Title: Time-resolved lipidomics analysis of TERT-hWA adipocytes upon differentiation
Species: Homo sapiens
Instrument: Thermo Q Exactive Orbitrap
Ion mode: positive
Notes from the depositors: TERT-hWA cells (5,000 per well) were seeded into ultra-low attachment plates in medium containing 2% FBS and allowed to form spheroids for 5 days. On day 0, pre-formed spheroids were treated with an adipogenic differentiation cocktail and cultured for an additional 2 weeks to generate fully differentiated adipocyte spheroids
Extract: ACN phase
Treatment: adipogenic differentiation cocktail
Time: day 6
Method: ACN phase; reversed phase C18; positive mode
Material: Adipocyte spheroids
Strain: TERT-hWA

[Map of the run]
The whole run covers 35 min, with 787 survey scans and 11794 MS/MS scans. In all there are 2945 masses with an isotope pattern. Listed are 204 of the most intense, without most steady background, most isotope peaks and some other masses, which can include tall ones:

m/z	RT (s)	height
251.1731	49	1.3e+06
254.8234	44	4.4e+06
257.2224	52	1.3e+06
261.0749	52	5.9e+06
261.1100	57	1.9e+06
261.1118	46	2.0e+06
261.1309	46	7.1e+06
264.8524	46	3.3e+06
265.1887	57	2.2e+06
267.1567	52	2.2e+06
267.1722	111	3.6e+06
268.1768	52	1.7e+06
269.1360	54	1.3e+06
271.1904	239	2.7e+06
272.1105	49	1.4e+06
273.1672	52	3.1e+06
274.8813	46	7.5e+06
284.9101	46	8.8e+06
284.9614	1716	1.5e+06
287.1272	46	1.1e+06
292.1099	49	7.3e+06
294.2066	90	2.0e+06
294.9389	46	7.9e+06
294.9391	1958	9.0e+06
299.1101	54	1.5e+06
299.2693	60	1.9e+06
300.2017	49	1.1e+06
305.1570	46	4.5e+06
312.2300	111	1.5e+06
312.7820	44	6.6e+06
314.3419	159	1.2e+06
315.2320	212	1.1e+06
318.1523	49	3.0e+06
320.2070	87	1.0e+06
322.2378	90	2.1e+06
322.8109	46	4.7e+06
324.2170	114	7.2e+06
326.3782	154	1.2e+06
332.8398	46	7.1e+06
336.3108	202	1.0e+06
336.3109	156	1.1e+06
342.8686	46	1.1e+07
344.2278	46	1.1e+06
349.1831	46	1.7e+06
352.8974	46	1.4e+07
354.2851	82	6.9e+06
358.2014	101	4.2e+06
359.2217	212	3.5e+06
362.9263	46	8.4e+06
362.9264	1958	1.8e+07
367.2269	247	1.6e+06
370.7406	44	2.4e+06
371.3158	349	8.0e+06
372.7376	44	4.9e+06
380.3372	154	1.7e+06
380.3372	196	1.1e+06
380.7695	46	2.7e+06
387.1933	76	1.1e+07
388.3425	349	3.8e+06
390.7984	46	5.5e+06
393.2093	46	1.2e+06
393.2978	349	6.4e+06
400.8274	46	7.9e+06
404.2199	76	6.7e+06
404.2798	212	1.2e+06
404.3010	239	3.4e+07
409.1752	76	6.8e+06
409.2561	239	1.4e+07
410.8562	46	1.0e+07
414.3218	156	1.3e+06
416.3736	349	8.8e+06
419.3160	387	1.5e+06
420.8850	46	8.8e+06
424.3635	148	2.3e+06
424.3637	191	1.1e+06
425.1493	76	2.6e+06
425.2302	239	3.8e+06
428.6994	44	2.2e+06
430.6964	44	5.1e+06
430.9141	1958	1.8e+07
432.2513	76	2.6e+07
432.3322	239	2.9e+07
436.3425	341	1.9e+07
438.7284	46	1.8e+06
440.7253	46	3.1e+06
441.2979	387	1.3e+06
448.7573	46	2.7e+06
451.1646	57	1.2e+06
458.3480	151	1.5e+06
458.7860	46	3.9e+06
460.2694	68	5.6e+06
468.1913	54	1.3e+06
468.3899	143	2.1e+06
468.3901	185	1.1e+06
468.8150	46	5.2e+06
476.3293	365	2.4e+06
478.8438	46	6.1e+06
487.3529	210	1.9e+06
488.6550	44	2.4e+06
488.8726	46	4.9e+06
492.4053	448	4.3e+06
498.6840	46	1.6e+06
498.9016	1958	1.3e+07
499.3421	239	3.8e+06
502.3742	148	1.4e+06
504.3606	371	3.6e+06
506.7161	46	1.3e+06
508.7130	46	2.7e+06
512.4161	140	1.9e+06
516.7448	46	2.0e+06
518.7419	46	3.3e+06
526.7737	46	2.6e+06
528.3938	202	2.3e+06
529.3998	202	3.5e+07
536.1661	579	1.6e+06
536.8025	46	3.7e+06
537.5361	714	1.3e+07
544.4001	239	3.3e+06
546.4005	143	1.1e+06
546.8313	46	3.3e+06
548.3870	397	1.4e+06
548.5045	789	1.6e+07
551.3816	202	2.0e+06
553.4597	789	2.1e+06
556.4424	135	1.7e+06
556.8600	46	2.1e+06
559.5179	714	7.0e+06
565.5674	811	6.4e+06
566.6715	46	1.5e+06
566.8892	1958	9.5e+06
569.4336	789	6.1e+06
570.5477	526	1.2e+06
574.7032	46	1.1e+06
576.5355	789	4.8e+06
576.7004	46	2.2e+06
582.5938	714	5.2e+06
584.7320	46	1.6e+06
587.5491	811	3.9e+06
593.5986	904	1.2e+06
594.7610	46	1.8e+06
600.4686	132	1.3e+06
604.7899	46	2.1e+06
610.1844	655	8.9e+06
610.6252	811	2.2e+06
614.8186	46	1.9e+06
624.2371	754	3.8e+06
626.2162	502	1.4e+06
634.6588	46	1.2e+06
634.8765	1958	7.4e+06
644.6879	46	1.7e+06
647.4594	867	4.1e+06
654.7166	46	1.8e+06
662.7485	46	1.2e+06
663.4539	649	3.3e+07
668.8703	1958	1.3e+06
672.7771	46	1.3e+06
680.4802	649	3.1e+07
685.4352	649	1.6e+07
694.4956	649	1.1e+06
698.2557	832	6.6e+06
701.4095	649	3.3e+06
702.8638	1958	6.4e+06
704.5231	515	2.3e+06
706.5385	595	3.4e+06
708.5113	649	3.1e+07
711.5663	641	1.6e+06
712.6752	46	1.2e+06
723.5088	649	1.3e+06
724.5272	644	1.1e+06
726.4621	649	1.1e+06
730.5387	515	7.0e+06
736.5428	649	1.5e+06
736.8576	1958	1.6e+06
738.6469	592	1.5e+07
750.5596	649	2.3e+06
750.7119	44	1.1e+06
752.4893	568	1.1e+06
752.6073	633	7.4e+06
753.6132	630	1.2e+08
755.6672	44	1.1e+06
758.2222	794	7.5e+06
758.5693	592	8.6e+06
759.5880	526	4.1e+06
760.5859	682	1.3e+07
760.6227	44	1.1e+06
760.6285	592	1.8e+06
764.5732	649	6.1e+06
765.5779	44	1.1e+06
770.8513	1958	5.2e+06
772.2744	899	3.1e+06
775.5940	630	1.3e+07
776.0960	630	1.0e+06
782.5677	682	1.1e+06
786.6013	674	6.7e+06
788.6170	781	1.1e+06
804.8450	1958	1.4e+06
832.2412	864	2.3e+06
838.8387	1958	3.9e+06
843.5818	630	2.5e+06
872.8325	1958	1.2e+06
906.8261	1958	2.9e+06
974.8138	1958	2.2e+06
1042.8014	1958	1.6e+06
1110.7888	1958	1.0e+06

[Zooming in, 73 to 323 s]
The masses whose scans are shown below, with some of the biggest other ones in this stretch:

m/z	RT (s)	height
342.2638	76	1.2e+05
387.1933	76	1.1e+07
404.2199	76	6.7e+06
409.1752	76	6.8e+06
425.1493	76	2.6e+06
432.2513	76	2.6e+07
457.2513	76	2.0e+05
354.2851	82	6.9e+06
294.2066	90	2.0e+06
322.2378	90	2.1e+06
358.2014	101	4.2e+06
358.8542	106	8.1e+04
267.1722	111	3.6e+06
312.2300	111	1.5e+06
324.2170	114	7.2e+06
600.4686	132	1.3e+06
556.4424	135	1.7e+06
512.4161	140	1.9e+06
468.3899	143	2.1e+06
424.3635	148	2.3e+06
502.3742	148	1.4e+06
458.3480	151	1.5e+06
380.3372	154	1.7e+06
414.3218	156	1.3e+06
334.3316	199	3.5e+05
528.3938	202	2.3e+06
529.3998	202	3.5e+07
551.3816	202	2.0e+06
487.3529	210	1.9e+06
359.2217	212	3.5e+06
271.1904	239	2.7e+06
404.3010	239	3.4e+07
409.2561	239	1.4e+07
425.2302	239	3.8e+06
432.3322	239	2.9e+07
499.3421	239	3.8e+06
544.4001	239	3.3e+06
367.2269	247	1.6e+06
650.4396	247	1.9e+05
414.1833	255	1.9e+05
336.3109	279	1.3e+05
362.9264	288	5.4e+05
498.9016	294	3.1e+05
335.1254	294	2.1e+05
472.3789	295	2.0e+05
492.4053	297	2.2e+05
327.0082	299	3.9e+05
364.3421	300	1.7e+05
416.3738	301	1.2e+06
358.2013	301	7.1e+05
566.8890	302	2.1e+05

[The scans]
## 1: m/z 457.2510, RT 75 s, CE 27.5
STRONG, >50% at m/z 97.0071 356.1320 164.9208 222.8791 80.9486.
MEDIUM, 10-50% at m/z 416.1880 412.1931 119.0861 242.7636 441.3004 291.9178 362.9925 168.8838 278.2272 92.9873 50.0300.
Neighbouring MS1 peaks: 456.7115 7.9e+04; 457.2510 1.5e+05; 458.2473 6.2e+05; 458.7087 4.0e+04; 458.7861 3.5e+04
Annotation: Neutral losses: C2H7N to 412.1931. Low-mass fragments fit 119.0861 C9H11+.

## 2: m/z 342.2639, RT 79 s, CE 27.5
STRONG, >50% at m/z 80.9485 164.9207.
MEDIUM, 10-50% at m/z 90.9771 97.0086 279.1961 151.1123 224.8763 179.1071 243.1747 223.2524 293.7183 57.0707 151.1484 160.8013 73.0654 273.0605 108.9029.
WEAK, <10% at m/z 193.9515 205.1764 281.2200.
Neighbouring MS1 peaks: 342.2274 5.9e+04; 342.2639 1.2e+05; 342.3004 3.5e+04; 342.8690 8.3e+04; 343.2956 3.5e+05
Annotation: Ion formula probably C19H36NO4+. This ion alone may not settle the call. Much of the strong signal is not assigned to this ion.

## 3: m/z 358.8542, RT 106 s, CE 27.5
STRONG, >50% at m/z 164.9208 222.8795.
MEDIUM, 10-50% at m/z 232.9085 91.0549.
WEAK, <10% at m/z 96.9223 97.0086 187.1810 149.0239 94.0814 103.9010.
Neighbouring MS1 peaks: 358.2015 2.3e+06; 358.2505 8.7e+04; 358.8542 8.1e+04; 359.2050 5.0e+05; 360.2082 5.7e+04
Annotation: Reads as inorganic or metal-containing ion. (p = 0.80) The spectrum may be mixed.

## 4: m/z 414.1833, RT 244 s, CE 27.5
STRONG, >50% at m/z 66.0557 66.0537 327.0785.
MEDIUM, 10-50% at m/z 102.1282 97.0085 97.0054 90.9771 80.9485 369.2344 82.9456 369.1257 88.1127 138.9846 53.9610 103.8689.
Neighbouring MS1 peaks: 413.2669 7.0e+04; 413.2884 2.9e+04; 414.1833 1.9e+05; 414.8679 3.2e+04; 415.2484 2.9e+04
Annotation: Neutral losses: C2H7N to 369.1257. Low-mass fragments fit 102.1282 C6H16N+, 88.1127 C5H14N+.

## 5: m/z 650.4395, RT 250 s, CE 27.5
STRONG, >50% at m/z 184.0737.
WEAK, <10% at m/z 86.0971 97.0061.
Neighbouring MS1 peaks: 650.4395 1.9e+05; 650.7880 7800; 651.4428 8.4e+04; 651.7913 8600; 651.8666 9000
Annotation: Tentatively the lipid PC 25:1;O (C33H65NO9P, [M]+). (p = 0.68).
Annotated peaks:
- m/z 86.0971 C5H12N+
- m/z 184.0737 C5H15NO4P+

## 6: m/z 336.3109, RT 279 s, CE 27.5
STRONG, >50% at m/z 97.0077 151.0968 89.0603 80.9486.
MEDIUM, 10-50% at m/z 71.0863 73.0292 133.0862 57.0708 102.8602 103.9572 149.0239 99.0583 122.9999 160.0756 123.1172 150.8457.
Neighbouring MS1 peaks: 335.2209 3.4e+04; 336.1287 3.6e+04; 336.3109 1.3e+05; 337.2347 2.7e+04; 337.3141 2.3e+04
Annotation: The ion is C18H42NO4+. (p = 0.94). Likely class: Organooxygen compounds.
Annotated peaks:
- m/z 57.0708 C4H9+
- m/z 71.0863 C5H11+
- m/z 73.0292 C3H5O2+
- m/z 123.1172 C9H15+
- m/z 151.0968 C6H15O4+

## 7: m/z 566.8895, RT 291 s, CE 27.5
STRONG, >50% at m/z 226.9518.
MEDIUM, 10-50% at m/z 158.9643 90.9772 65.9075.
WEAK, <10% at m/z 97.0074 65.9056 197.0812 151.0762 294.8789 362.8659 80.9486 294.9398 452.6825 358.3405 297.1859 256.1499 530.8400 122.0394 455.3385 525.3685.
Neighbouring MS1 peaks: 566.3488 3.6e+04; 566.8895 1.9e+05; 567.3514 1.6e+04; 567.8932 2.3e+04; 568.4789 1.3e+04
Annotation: Reads as salt cluster ion. (p = 0.80)

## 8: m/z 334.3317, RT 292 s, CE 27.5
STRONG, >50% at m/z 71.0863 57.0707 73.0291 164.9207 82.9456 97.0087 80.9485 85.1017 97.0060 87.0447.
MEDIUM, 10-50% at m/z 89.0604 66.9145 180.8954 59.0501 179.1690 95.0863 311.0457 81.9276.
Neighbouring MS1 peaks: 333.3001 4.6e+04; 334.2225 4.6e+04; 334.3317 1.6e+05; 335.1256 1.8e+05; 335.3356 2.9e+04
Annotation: The ion is C19H44NO3+. This ion alone may not settle the call. Much of the strong signal is not assigned to this ion.

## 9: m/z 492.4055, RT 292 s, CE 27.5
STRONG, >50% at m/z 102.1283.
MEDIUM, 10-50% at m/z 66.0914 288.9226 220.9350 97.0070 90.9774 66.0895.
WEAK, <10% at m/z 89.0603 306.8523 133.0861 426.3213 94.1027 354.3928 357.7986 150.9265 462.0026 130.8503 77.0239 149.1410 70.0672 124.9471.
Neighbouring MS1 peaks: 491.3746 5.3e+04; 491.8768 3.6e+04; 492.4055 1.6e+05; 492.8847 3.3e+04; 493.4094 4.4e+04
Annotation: Ion formula probably C30H54NO4+. Much of the strong signal is not assigned to this ion.

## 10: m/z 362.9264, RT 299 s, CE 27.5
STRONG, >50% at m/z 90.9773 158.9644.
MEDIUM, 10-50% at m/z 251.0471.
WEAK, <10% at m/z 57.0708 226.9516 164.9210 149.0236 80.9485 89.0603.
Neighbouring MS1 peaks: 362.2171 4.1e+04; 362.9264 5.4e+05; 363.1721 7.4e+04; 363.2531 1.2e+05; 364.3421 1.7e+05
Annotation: Reads as salt cluster ion. (p = 0.94)

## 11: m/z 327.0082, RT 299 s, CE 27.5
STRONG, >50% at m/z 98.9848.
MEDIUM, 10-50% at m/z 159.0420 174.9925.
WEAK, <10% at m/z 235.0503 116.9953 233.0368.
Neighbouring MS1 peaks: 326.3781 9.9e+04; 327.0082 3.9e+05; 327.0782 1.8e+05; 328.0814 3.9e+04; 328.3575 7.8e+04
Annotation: Ion formula probably C9H19Cl3O4P+.

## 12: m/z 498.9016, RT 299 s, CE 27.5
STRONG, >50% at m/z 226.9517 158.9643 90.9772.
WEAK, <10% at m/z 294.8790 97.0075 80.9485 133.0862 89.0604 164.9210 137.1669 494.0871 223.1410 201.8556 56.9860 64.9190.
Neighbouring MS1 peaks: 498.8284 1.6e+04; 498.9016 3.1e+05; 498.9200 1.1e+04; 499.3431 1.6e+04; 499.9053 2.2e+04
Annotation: Reads as salt cluster ion. (p = 0.96)

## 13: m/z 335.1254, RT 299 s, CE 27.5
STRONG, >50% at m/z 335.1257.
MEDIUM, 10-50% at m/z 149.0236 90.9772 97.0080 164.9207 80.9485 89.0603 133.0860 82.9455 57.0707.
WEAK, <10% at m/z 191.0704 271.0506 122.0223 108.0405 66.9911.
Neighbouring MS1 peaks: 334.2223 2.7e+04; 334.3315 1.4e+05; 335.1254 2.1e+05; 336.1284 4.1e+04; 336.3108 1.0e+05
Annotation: The ion is C19H20NaO4+. This ion alone may not settle the call.

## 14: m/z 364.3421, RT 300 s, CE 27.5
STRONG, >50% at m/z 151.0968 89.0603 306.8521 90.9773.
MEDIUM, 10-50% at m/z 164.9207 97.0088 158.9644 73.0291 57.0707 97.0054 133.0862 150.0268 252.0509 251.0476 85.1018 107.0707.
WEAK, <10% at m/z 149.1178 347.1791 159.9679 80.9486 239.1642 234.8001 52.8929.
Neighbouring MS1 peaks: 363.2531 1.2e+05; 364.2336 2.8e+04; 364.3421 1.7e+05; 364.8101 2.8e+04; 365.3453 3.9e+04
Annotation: Tentatively 2-[2-(2-tetradecoxyethoxy)ethoxy]ethanol, CCCCCCCCCCCCCCOCCOCCOCCO or a related isomer (C20H42O4, [M+NH4]+). Much of the strong signal is not assigned to this ion.

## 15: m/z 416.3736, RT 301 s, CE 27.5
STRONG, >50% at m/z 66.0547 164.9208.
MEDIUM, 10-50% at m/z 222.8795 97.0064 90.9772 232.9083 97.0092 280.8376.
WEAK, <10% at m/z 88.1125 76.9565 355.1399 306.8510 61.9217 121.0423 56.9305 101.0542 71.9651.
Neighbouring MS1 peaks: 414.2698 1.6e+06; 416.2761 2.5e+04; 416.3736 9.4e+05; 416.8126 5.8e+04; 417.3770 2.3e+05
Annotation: Ion formula probably C24H50NO4+. This scan alone may not settle the call. Much of the strong signal is not assigned to this ion.

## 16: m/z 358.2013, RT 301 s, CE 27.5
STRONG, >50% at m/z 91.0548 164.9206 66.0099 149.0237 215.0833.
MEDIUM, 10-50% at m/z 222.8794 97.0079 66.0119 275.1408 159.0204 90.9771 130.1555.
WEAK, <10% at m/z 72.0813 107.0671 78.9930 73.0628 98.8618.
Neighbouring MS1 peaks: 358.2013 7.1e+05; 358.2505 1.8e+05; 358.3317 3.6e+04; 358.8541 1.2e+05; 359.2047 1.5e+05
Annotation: Ion formula probably C21H28NO4+. The call may need more than this one scan.

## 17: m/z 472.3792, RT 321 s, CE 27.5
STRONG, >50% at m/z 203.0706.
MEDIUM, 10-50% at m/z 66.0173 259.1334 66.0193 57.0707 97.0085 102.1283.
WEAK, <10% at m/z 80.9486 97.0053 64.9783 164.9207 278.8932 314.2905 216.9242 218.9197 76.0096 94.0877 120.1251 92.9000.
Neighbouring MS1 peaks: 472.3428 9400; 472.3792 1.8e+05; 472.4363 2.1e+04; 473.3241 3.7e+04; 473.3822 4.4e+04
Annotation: Ion formula probably C30H50NO3+. This scan alone may not settle the call. (p = 0.69).
Annotated peaks:
- m/z 57.0707 C4H9+
- m/z 102.1283 C6H16N+
- m/z 203.0706 C12H11O3+
- m/z 259.1334 C16H19O3+

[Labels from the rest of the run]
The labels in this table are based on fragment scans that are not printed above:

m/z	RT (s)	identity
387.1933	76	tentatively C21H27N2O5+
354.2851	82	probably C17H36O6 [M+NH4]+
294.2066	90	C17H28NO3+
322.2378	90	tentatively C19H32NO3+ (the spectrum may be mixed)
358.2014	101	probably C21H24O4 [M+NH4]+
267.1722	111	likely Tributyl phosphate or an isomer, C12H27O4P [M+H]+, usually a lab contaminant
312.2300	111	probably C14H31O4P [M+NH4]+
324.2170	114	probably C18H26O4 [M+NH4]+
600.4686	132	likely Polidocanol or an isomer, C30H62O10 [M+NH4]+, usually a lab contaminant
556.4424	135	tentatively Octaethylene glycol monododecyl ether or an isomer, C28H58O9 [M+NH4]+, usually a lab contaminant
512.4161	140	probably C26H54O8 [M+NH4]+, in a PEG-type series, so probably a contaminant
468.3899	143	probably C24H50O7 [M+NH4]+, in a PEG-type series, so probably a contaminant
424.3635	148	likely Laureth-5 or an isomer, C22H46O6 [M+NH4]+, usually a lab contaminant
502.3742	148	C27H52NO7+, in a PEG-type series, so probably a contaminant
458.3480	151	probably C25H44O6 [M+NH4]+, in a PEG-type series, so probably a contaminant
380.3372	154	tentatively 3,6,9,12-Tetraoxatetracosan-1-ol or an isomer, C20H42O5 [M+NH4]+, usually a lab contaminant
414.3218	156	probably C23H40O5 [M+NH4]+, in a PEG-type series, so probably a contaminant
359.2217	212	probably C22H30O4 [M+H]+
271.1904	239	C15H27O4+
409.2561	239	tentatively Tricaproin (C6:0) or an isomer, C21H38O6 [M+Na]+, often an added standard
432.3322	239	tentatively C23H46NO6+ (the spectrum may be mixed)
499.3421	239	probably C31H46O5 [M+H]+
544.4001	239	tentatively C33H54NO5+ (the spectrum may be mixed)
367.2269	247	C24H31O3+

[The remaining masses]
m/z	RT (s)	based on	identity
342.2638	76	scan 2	tentatively C19H36NO4+ (the spectrum may be mixed)
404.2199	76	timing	probably [M+NH4]+ of the molecule that gives 387.1933 (tentatively C21H26N2O5)
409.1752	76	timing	probably [M+Na]+ of the molecule that gives 387.1933 (tentatively C21H26N2O5)
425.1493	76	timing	probably [M+K]+ of the molecule that gives 387.1933 (tentatively C21H26N2O5)
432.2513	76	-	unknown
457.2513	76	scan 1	unknown
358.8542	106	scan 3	probably an inorganic or metal-containing ion
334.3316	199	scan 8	probably C19H44NO3+ (the spectrum may be mixed)
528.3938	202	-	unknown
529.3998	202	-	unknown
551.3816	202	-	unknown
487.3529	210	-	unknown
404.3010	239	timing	probably [M+NH4]+ of the molecule that gives 409.2561 (tentatively Tricaproin (C6:0) or an isomer), often an added standard
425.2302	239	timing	probably [M+K]+ of the molecule that gives 409.2561 (tentatively Tricaproin (C6:0) or an isomer), often an added standard
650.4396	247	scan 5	tentatively PC 25:1;O, C33H65NO9P [M]+
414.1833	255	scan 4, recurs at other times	unknown (perhaps background, or a peak's tail)
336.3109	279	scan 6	C18H42NO4+
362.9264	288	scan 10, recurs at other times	probably a salt cluster ion (perhaps background, or a peak's tail)
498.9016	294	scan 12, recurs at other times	probably a salt cluster ion (perhaps background, or a peak's tail)
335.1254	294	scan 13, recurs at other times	probably C19H20NaO4+ (perhaps background, or a peak's tail)
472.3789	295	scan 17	tentatively C30H50NO3+
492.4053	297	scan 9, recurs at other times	tentatively C30H54NO4+ (the spectrum may be mixed) (perhaps background, or a peak's tail)
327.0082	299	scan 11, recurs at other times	tentatively C9H19Cl3O4P+ (perhaps background, or a peak's tail)
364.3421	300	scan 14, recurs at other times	tentatively 2-[2-(2-tetradecoxyethoxy)ethoxy]ethanol or an isomer, C20H42O4 [M+NH4]+ (the spectrum may be mixed), usually a lab contaminant (perhaps background, or a peak's tail)
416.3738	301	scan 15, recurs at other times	tentatively C24H50NO4+ (the spectrum may be mixed) (perhaps background, or a peak's tail)
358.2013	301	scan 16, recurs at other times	tentatively C21H28NO4+ (perhaps background, or a peak's tail)
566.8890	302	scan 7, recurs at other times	probably a salt cluster ion (perhaps background, or a peak's tail)

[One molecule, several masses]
- At 76 s, 4 masses probably come from one molecule, C21H26N2O5: 387.1933 [M+H]+, 409.1752 [M+Na]+, 404.2199 [M+NH4]+ and 425.1493 [M+K]+.
- At 239 s, 3 masses probably come from one molecule, tentatively Tricaproin (C6:0) or an isomer (C21H38O6), often an added standard: 409.2561 [M+Na]+, 404.3010 [M+NH4]+ and 425.2302 [M+K]+.